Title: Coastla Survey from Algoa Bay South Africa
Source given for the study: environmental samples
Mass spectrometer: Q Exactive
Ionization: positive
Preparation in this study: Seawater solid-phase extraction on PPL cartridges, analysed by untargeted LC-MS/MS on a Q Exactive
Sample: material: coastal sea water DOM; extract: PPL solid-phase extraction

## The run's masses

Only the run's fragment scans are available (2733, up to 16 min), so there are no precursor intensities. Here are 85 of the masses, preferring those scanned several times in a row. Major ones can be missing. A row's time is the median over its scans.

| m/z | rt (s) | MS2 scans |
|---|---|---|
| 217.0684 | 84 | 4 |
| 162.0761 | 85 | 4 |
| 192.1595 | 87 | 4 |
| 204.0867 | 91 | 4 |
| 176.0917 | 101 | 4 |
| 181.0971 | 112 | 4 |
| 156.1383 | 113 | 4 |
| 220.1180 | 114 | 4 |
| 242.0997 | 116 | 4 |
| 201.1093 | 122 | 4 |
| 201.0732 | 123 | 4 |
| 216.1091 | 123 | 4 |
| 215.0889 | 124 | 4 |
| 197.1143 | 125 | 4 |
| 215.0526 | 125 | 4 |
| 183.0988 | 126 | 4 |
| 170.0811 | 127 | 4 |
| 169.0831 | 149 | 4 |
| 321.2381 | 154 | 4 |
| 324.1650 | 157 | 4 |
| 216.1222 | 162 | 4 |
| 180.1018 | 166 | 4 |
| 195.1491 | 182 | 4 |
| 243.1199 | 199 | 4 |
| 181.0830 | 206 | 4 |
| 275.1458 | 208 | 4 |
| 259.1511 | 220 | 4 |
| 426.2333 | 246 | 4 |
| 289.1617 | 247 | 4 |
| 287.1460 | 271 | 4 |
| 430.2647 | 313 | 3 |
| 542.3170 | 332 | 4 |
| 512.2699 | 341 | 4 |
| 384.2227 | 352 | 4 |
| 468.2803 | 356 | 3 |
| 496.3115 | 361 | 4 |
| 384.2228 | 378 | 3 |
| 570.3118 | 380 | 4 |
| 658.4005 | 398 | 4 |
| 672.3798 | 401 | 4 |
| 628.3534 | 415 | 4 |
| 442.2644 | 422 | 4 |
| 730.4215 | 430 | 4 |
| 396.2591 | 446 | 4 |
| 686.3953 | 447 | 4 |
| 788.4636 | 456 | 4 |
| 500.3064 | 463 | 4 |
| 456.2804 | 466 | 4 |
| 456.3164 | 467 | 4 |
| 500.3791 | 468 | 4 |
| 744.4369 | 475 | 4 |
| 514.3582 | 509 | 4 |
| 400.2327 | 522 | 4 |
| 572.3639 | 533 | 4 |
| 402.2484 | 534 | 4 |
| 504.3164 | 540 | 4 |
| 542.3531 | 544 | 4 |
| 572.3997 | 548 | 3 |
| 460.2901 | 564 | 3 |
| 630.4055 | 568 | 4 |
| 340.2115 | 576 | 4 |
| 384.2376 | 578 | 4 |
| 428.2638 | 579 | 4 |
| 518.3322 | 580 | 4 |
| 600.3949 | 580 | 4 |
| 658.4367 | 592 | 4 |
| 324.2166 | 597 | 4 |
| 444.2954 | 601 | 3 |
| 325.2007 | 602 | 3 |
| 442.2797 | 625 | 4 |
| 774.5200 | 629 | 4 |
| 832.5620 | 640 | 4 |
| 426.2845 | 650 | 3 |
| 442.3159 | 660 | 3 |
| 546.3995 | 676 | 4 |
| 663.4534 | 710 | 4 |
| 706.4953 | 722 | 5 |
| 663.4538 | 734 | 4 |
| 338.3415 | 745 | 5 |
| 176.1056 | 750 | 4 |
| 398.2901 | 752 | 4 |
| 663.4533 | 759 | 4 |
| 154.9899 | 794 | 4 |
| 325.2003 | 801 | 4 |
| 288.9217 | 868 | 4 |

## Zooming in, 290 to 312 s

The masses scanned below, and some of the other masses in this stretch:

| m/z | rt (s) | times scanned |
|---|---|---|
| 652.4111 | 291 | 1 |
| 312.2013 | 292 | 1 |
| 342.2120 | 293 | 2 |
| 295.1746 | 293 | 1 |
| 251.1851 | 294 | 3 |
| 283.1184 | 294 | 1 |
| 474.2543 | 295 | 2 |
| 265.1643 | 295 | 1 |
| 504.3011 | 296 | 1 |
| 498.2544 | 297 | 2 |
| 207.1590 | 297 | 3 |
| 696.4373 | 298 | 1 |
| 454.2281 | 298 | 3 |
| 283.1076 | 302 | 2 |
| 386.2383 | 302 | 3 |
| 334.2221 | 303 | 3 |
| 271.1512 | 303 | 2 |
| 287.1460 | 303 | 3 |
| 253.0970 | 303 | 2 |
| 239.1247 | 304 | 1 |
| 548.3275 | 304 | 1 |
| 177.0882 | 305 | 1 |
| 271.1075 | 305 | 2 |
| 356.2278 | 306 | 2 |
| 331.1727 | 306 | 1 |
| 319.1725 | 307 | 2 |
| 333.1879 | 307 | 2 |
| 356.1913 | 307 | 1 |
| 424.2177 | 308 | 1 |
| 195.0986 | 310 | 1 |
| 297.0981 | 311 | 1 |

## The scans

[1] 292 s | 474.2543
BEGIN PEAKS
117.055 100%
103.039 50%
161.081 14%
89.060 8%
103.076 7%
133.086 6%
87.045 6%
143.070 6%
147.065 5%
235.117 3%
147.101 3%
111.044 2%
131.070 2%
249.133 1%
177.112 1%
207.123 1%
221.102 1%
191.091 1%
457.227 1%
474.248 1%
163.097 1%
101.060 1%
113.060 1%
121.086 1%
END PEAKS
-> [M+NH4]+ of C19H36O12, probably COC(=O)COCCOCCOCCOCCOCCOCCOCCOCC(=O)O. (p = 0.72). Likely class: Carboxylic acids and derivatives.
Peaks:
- 87.045 C4H7O2+
- 89.060 C4H9O2+
- 103.039 C4H7O3+
- 103.076 C5H11O2+
- 117.055 C5H9O3+ from *CCOCC(=O)OC
- 133.086 C6H13O3+
- 143.070 C7H11O3+
- 147.065 C6H11O4+
- 161.081 C7H13O4+ from *CCOCCOCC(=O)OC
Ranked candidates for C19H36O12 [M+NH4]+:
- COC(=O)COCCOCCOCCOCCOCCOCCOCCOCC(=O)O 72%
- something else 28%

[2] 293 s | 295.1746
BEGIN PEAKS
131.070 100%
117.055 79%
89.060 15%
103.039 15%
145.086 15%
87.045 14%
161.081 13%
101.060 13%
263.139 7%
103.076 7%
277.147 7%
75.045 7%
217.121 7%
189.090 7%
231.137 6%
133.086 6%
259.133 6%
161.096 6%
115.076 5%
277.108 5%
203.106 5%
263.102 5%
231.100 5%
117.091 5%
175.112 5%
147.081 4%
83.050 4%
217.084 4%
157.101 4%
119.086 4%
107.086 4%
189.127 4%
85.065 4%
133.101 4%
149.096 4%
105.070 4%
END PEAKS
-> C13H27O7+; most likely C13H26O7 as [M+H]+. No structure assigned. (p = 0.84).
Peaks:
- 75.045 C3H7O2+
- 83.050 C5H7O+
- 85.065 C5H9O+
- 87.045 C4H7O2+
- 89.060 C4H9O2+
- 101.060 C5H9O2+
- 103.039 C4H7O3+
- 103.076 C5H11O2+
- 107.086 C8H11+
- 115.076 C6H11O2+
- 117.055 C5H9O3+
- 117.091 C6H13O2+
- 119.086 C9H11+
- 131.070 C6H11O3+
- 133.086 C6H13O3+
- 133.101 C10H13+
- 145.086 C7H13O3+
- 147.081 C10H11O+
- 157.101 C12H13+
- 161.081 C7H13O4+
- 161.096 C11H13O+
- 175.112 C12H15O+

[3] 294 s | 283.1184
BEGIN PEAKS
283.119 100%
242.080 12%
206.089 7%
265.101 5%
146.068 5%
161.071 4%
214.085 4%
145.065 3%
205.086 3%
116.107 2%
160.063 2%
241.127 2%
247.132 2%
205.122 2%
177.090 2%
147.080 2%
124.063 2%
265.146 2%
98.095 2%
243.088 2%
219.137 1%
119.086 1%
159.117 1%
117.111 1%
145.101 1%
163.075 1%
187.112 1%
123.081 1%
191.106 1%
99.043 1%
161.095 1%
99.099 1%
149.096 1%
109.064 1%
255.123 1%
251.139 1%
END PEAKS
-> Probably not a sample metabolite as such: calcium adduct ion, CaC11H24O4Na+. (p = 0.53)

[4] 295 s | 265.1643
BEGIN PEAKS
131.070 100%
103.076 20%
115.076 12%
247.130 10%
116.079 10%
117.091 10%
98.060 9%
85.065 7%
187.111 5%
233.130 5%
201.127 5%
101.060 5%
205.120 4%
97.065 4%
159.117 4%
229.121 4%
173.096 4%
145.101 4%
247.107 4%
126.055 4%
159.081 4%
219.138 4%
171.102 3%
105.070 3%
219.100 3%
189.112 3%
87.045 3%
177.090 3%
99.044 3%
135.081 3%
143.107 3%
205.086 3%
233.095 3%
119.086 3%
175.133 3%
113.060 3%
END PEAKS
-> C12H25O6+; most likely C12H24O6 as [M+H]+. No structure assigned. (p = 0.90).
Peaks:
- 85.065 C5H9O+
- 97.065 C6H9O+
- 101.060 C5H9O2+
- 103.076 C5H11O2+
- 115.076 C6H11O2+
- 117.091 C6H13O2+
- 131.070 C6H11O3+
- 145.101 C11H13+
Ranked candidates for C12H24O6 [M+H]+:
- 2-[2-(2-hydroxypropoxy)propoxy]propyl 2-hydroxypropanoate, CC(O)COC(C)COC(C)COC(=O)C(C)O 10%
- CC(O)COC(C)COC(C)COC(C)C(=O)O (in silico) 5%
- something else 85%

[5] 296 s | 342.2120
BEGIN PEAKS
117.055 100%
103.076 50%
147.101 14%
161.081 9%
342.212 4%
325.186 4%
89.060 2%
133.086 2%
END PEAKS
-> [M+NH4]+ of C14H28O8; best candidate, uncertain: COCCOCCOCCOCCOCCOCC(=O)OC. (p = 0.62). Likely class: Carboxylic acids and derivatives.
Peaks:
- 103.076 C5H11O2+
- 117.055 C5H9O3+
- 147.101 C7H15O3+
- 161.081 C7H13O4+
- 342.212 C14H32NO8+ precursor
Ranked candidates for C14H28O8 [M+NH4]+:
- COCCOCCOCCOCCOCCOCC(=O)OC 62%
- something else 38%

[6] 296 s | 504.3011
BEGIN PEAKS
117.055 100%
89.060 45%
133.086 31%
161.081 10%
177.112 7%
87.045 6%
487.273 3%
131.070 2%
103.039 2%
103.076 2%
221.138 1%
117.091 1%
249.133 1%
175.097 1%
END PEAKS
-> [M+NH4]+ of C21H42O12, probably COC(=O)COCCOCCOCCOCCOCCOCCOCCOCCOCCO. (p = 0.79). Likely class: Carboxylic acids and derivatives.
Peaks:
- 87.045 C4H7O2+
- 89.060 C4H9O2+ from *CCOCCO
- 117.055 C5H9O3+
- 133.086 C6H13O3+ from *CCOCCOCCO
- 161.081 C7H13O4+
- 177.112 C8H17O4+ from *CCOCCOCCOCCO
Ranked candidates for C21H42O12 [M+NH4]+:
- COC(=O)COCCOCCOCCOCCOCCOCCOCCOCCOCCO 79%
- something else 21%

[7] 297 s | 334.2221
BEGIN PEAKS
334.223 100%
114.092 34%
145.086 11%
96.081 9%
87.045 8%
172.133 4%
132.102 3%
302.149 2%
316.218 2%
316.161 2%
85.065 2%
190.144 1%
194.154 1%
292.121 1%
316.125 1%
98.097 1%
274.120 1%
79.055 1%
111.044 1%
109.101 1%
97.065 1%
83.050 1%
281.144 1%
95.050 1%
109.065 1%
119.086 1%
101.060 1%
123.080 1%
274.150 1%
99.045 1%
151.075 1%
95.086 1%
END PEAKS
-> Tentative composition C16H32NO6+. (p = 0.56).
Peaks:
- 85.065 C5H9O+
- 87.045 C4H7O2+
- 96.081 C6H10N+
- 114.092 C6H12NO+
- 132.102 C6H14NO2+
- 145.086 C7H13O3+
- 172.133 C9H18NO2+
- 190.144 C9H20NO3+
- 334.223 C16H32NO6+ precursor

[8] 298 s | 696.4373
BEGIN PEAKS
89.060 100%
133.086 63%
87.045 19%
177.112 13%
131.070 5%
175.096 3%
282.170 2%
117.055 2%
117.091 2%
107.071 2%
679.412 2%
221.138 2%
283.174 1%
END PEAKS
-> [M+NH4]+ of C30H62O16, probably HO-PEG15-OH, OCCOCCOCCOCCOCCOCCOCCOCCOCCOCCOCCOCCOCCOCCOCCO. (p = 0.89). Likely class: Organooxygen compounds.
Peaks:
- 87.045 C4H7O2+
- 89.060 C4H9O2+ from *CCOCCO
- 131.070 C6H11O3+
- 133.086 C6H13O3+ from *CCOCCOCCO
- 177.112 C8H17O4+ from *CCOCCOCCOCCO
Ranked candidates for C30H62O16 [M+NH4]+:
- HO-PEG15-OH, OCCOCCOCCOCCOCCOCCOCCOCCOCCOCCOCCOCCOCCOCCOCCO 89%
- something else 11%

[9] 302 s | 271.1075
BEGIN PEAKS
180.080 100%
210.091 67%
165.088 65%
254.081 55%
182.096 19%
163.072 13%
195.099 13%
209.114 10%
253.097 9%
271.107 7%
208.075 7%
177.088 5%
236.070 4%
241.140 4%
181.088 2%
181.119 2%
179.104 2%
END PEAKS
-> [M+H]+ of C15H14N2O3, probably 10,11-Dihydro-10,11-dihydroxycarbamazepine, NC(=O)N1c2ccccc2C(O)C(O)c2ccccc21. (p = 0.77).
Peaks:
- 180.080 C13H10N+
- 182.096 C13H12N+
- 208.075 C14H10NO+
- 210.091 C14H12NO+
- 236.070 C15H10NO2+
- 253.097 C15H13N2O2+
- 254.081 C15H12NO3+
- 271.107 C15H15N2O3+ precursor
Ranked candidates for C15H14N2O3 [M+H]+:
- 10,11-Dihydro-10,11-dihydroxycarbamazepine, NC(=O)N1c2ccccc2C(O)C(O)c2ccccc21 77%
- NC(=O)N1C2=CC(O)C(O)C=C2C=Cc2ccccc21 6%
- something else 17%

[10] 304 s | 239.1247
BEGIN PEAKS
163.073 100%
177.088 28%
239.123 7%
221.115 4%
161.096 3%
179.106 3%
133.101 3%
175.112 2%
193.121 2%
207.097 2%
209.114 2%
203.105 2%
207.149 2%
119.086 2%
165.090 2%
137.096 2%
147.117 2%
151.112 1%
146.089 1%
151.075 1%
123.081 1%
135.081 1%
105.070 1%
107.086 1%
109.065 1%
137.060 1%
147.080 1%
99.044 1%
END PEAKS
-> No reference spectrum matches. No confident formula.

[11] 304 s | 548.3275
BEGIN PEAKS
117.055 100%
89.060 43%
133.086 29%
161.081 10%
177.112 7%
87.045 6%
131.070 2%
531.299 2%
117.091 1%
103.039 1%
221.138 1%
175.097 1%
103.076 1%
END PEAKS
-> [M+NH4]+ of C23H46O13, probably COC(=O)COCCOCCOCCOCCOCCOCCOCCOCCOCCOCCO. (p = 0.73). Likely class: Carboxylic acids and derivatives.
Peaks:
- 87.045 C4H7O2+
- 89.060 C4H9O2+ from *CCOCCO
- 117.055 C5H9O3+
- 133.086 C6H13O3+ from *CCOCCOCCO
- 161.081 C7H13O4+
- 177.112 C8H17O4+ from *CCOCCOCCOCCO
Ranked candidates for C23H46O13 [M+NH4]+:
- COC(=O)COCCOCCOCCOCCOCCOCCOCCOCCOCCOCCO 73%
- O=C(O)CCOCCOCCOCCOCCOCCOCCOCCOCCOCCOCCO 4%
- something else 23%

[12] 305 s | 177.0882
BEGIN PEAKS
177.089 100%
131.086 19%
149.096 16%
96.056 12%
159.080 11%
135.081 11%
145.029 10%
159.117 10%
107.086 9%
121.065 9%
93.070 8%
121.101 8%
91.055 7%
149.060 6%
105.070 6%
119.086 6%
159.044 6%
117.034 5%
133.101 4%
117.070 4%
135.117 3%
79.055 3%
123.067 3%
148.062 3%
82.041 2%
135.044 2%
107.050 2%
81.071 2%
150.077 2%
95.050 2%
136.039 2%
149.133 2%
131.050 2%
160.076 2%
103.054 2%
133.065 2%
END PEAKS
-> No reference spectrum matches. No confident formula. Mass differences fit HCN to 150.077. By mass alone: 150.077 C6H8N5+, 148.062 C6H6N5+, 135.081 C9H11O+, 123.067 C5H7N4+, 121.101 C9H13+, 121.065 C8H9O+, 107.086 C8H11+, 107.050 C7H7O+, 105.070 C8H9+, 103.054 C8H7+, 93.070 C7H9+.

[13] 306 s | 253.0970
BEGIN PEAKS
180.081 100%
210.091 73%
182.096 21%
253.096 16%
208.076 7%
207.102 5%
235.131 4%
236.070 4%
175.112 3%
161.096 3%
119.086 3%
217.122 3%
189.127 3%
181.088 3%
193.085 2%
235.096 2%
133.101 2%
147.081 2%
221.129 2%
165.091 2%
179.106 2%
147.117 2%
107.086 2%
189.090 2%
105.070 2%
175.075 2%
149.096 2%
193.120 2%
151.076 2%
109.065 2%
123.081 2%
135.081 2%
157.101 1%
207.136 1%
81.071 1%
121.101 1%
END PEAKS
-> Comes out with scan 9, and the two masses fit one molecule, C15H14N2O3, as [M+H]+ there and [M+H-H2O]+ here. Without that clue: [M+H]+ of C15H12N2O2; best candidate, uncertain: Oxcarbazepine, NC(=O)N1c2ccccc2CC(=O)c2ccccc21. (p = 0.59). Likely class: Benzazepines.
Peaks:
- 180.081 C13H10N+
- 182.096 C13H12N+
- 208.076 C14H10NO+
- 210.091 C14H12NO+
- 253.096 C15H13N2O2+ precursor
Ranked candidates for C15H12N2O2 [M+H]+:
- Oxcarbazepine, NC(=O)N1c2ccccc2CC(=O)c2ccccc21 59%
- Carbamazepine-10,11-epoxide, NC(=O)N1c2ccccc2C2OC2c2ccccc21 19%
- something else 22%

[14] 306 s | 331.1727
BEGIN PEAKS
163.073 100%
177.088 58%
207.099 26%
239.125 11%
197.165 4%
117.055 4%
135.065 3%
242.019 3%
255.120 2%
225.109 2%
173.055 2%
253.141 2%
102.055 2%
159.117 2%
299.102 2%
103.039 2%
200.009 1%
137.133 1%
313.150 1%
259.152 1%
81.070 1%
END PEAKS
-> Tentative composition C12H23N6O5+. (p = 0.78).
Peaks:
- 163.073 C6H7N6+
- 177.088 C7H9N6+
- 239.125 C9H15N6O2+
Ranked candidates:
- COCN(COC)c1nc(NC=O)nc(N(COC)COC)n1 as [M+H]+ 8%
- COCN(CO)c1nc(N(CO)COC)nc(N(CO)COC)n1 as [M+H-H2O]+ 6%
- COCN(CO)c1nc(N(CO)CO)nc(N(COC)COC)n1 as [M+H-H2O]+ 3%
- something else 83%

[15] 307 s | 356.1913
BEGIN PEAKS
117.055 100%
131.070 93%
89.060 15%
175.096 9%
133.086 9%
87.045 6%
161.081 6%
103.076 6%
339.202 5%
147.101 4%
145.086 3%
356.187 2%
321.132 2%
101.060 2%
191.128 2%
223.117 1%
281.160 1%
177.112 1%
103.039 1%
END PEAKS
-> Tentative composition C14H30NO9+. The call may need more than this one scan. (p = 0.66).
Peaks:
- 87.045 C4H7O2+
- 89.060 C4H9O2+
- 103.076 C5H11O2+
- 117.055 C5H9O3+
- 131.070 C6H11O3+
- 133.086 C6H13O3+
- 147.101 C7H15O3+
- 161.081 C7H13O4+
- 175.096 C8H15O4+
Ranked candidates for C14H26O9 [M+NH4]+:
- CCOC(=O)COCCOCCOCCOCCOCC(=O)O 13%
- something else 87%

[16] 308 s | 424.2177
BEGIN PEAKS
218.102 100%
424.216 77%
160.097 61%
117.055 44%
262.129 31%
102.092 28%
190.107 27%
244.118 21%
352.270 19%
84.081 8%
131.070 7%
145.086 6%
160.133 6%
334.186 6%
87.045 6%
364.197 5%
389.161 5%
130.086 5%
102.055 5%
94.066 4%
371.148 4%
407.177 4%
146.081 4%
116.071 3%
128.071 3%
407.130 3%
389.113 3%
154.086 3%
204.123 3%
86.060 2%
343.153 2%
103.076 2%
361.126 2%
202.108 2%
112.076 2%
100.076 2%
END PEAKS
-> Tentative composition C18H34NO10+. (p = 0.51).
Peaks:
- 84.081 C5H10N+
- 87.045 C4H7O2+
- 94.066 C6H8N+
- 102.055 C4H8NO2+
- 102.092 C5H12NO+
- 117.055 C5H9O3+
- 130.086 C6H12NO2+
- 131.070 C6H11O3+
- 145.086 C7H13O3+
- 160.097 C7H14NO3+
- 160.133 C8H18NO2+
- 190.107 C8H16NO4+
- 218.102 C9H16NO5+
- 244.118 C11H18NO5+
- 262.129 C11H20NO6+
- 334.186 C15H28NO7+
- 364.197 C16H30NO8+
- 424.216 C18H34NO10+ precursor

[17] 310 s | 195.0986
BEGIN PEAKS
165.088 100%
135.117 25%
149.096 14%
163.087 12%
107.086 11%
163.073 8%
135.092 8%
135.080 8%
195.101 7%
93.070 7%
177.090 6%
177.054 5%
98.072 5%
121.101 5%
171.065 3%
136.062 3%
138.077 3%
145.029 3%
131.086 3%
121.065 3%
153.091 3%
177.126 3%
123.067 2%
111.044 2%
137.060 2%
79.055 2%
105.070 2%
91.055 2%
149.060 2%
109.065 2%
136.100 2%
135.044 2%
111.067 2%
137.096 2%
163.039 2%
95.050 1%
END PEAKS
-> C11H15O3+; most likely C11H14O3 as [M+H]+. No structure assigned.

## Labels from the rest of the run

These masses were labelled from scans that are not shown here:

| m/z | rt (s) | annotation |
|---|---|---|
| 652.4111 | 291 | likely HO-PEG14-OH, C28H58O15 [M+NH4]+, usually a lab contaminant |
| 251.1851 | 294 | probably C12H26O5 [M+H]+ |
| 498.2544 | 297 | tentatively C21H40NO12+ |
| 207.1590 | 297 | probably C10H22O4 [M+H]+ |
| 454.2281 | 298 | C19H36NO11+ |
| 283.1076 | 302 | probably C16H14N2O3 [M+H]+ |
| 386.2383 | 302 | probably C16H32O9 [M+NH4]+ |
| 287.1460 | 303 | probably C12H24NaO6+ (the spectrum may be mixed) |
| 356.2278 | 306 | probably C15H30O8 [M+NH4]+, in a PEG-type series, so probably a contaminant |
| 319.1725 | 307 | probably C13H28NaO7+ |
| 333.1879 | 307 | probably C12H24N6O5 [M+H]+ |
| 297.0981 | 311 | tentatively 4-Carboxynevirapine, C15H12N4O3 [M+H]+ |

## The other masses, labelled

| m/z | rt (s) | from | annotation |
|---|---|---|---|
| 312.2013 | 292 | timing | probably [M+NH4]+ of the molecule that gives 295.1746 (C13H26O7) |
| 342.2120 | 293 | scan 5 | tentatively COCCOCCOCCOCCOCCOCC(=O)OC, C14H28O8 [M+NH4]+, usually a lab contaminant |
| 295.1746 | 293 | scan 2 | probably C13H26O7 [M+H]+ |
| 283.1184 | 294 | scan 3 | probably a calcium adduct ion |
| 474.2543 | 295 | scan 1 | likely COC(=O)COCCOCCOCCOCCOCCOCCOCCOCC(=O)O, C19H36O12 [M+NH4]+, usually a lab contaminant |
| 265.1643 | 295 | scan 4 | probably C12H24O6 [M+H]+ |
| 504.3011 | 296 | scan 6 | likely COC(=O)COCCOCCOCCOCCOCCOCCOCCOCCOCCO, C21H42O12 [M+NH4]+, usually a lab contaminant |
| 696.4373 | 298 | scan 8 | likely HO-PEG15-OH, C30H62O16 [M+NH4]+, usually a lab contaminant |
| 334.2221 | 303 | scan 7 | tentatively C16H32NO6+ |
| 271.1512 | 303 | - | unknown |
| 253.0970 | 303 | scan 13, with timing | tentatively Oxcarbazepine, C15H12N2O2 [M+H]+, though it may just be [M+H-H2O]+ of the molecule that gives 271.1075 (likely 10,11-Dihydro-10,11-dihydroxycarbamazepine) |
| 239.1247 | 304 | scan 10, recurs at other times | unknown (perhaps background, or a peak's tail) |
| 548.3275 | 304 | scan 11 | likely COC(=O)COCCOCCOCCOCCOCCOCCOCCOCCOCCOCCO, C23H46O13 [M+NH4]+, usually a lab contaminant |
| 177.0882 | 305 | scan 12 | unknown |
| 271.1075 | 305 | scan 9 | likely 10,11-Dihydro-10,11-dihydroxycarbamazepine, C15H14N2O3 [M+H]+ |
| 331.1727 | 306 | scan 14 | tentatively C12H23N6O5+ |
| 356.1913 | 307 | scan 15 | tentatively C14H30NO9+ |
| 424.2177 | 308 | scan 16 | tentatively C18H34NO10+, in a PEG-type series, so probably a contaminant |
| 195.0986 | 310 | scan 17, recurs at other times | probably C11H14O3 [M+H]+ (perhaps background, or a peak's tail) |

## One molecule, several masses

- At 293 s, 2 masses probably come from one molecule, C13H26O7: 295.1746 [M+H]+ and 312.2013 [M+NH4]+.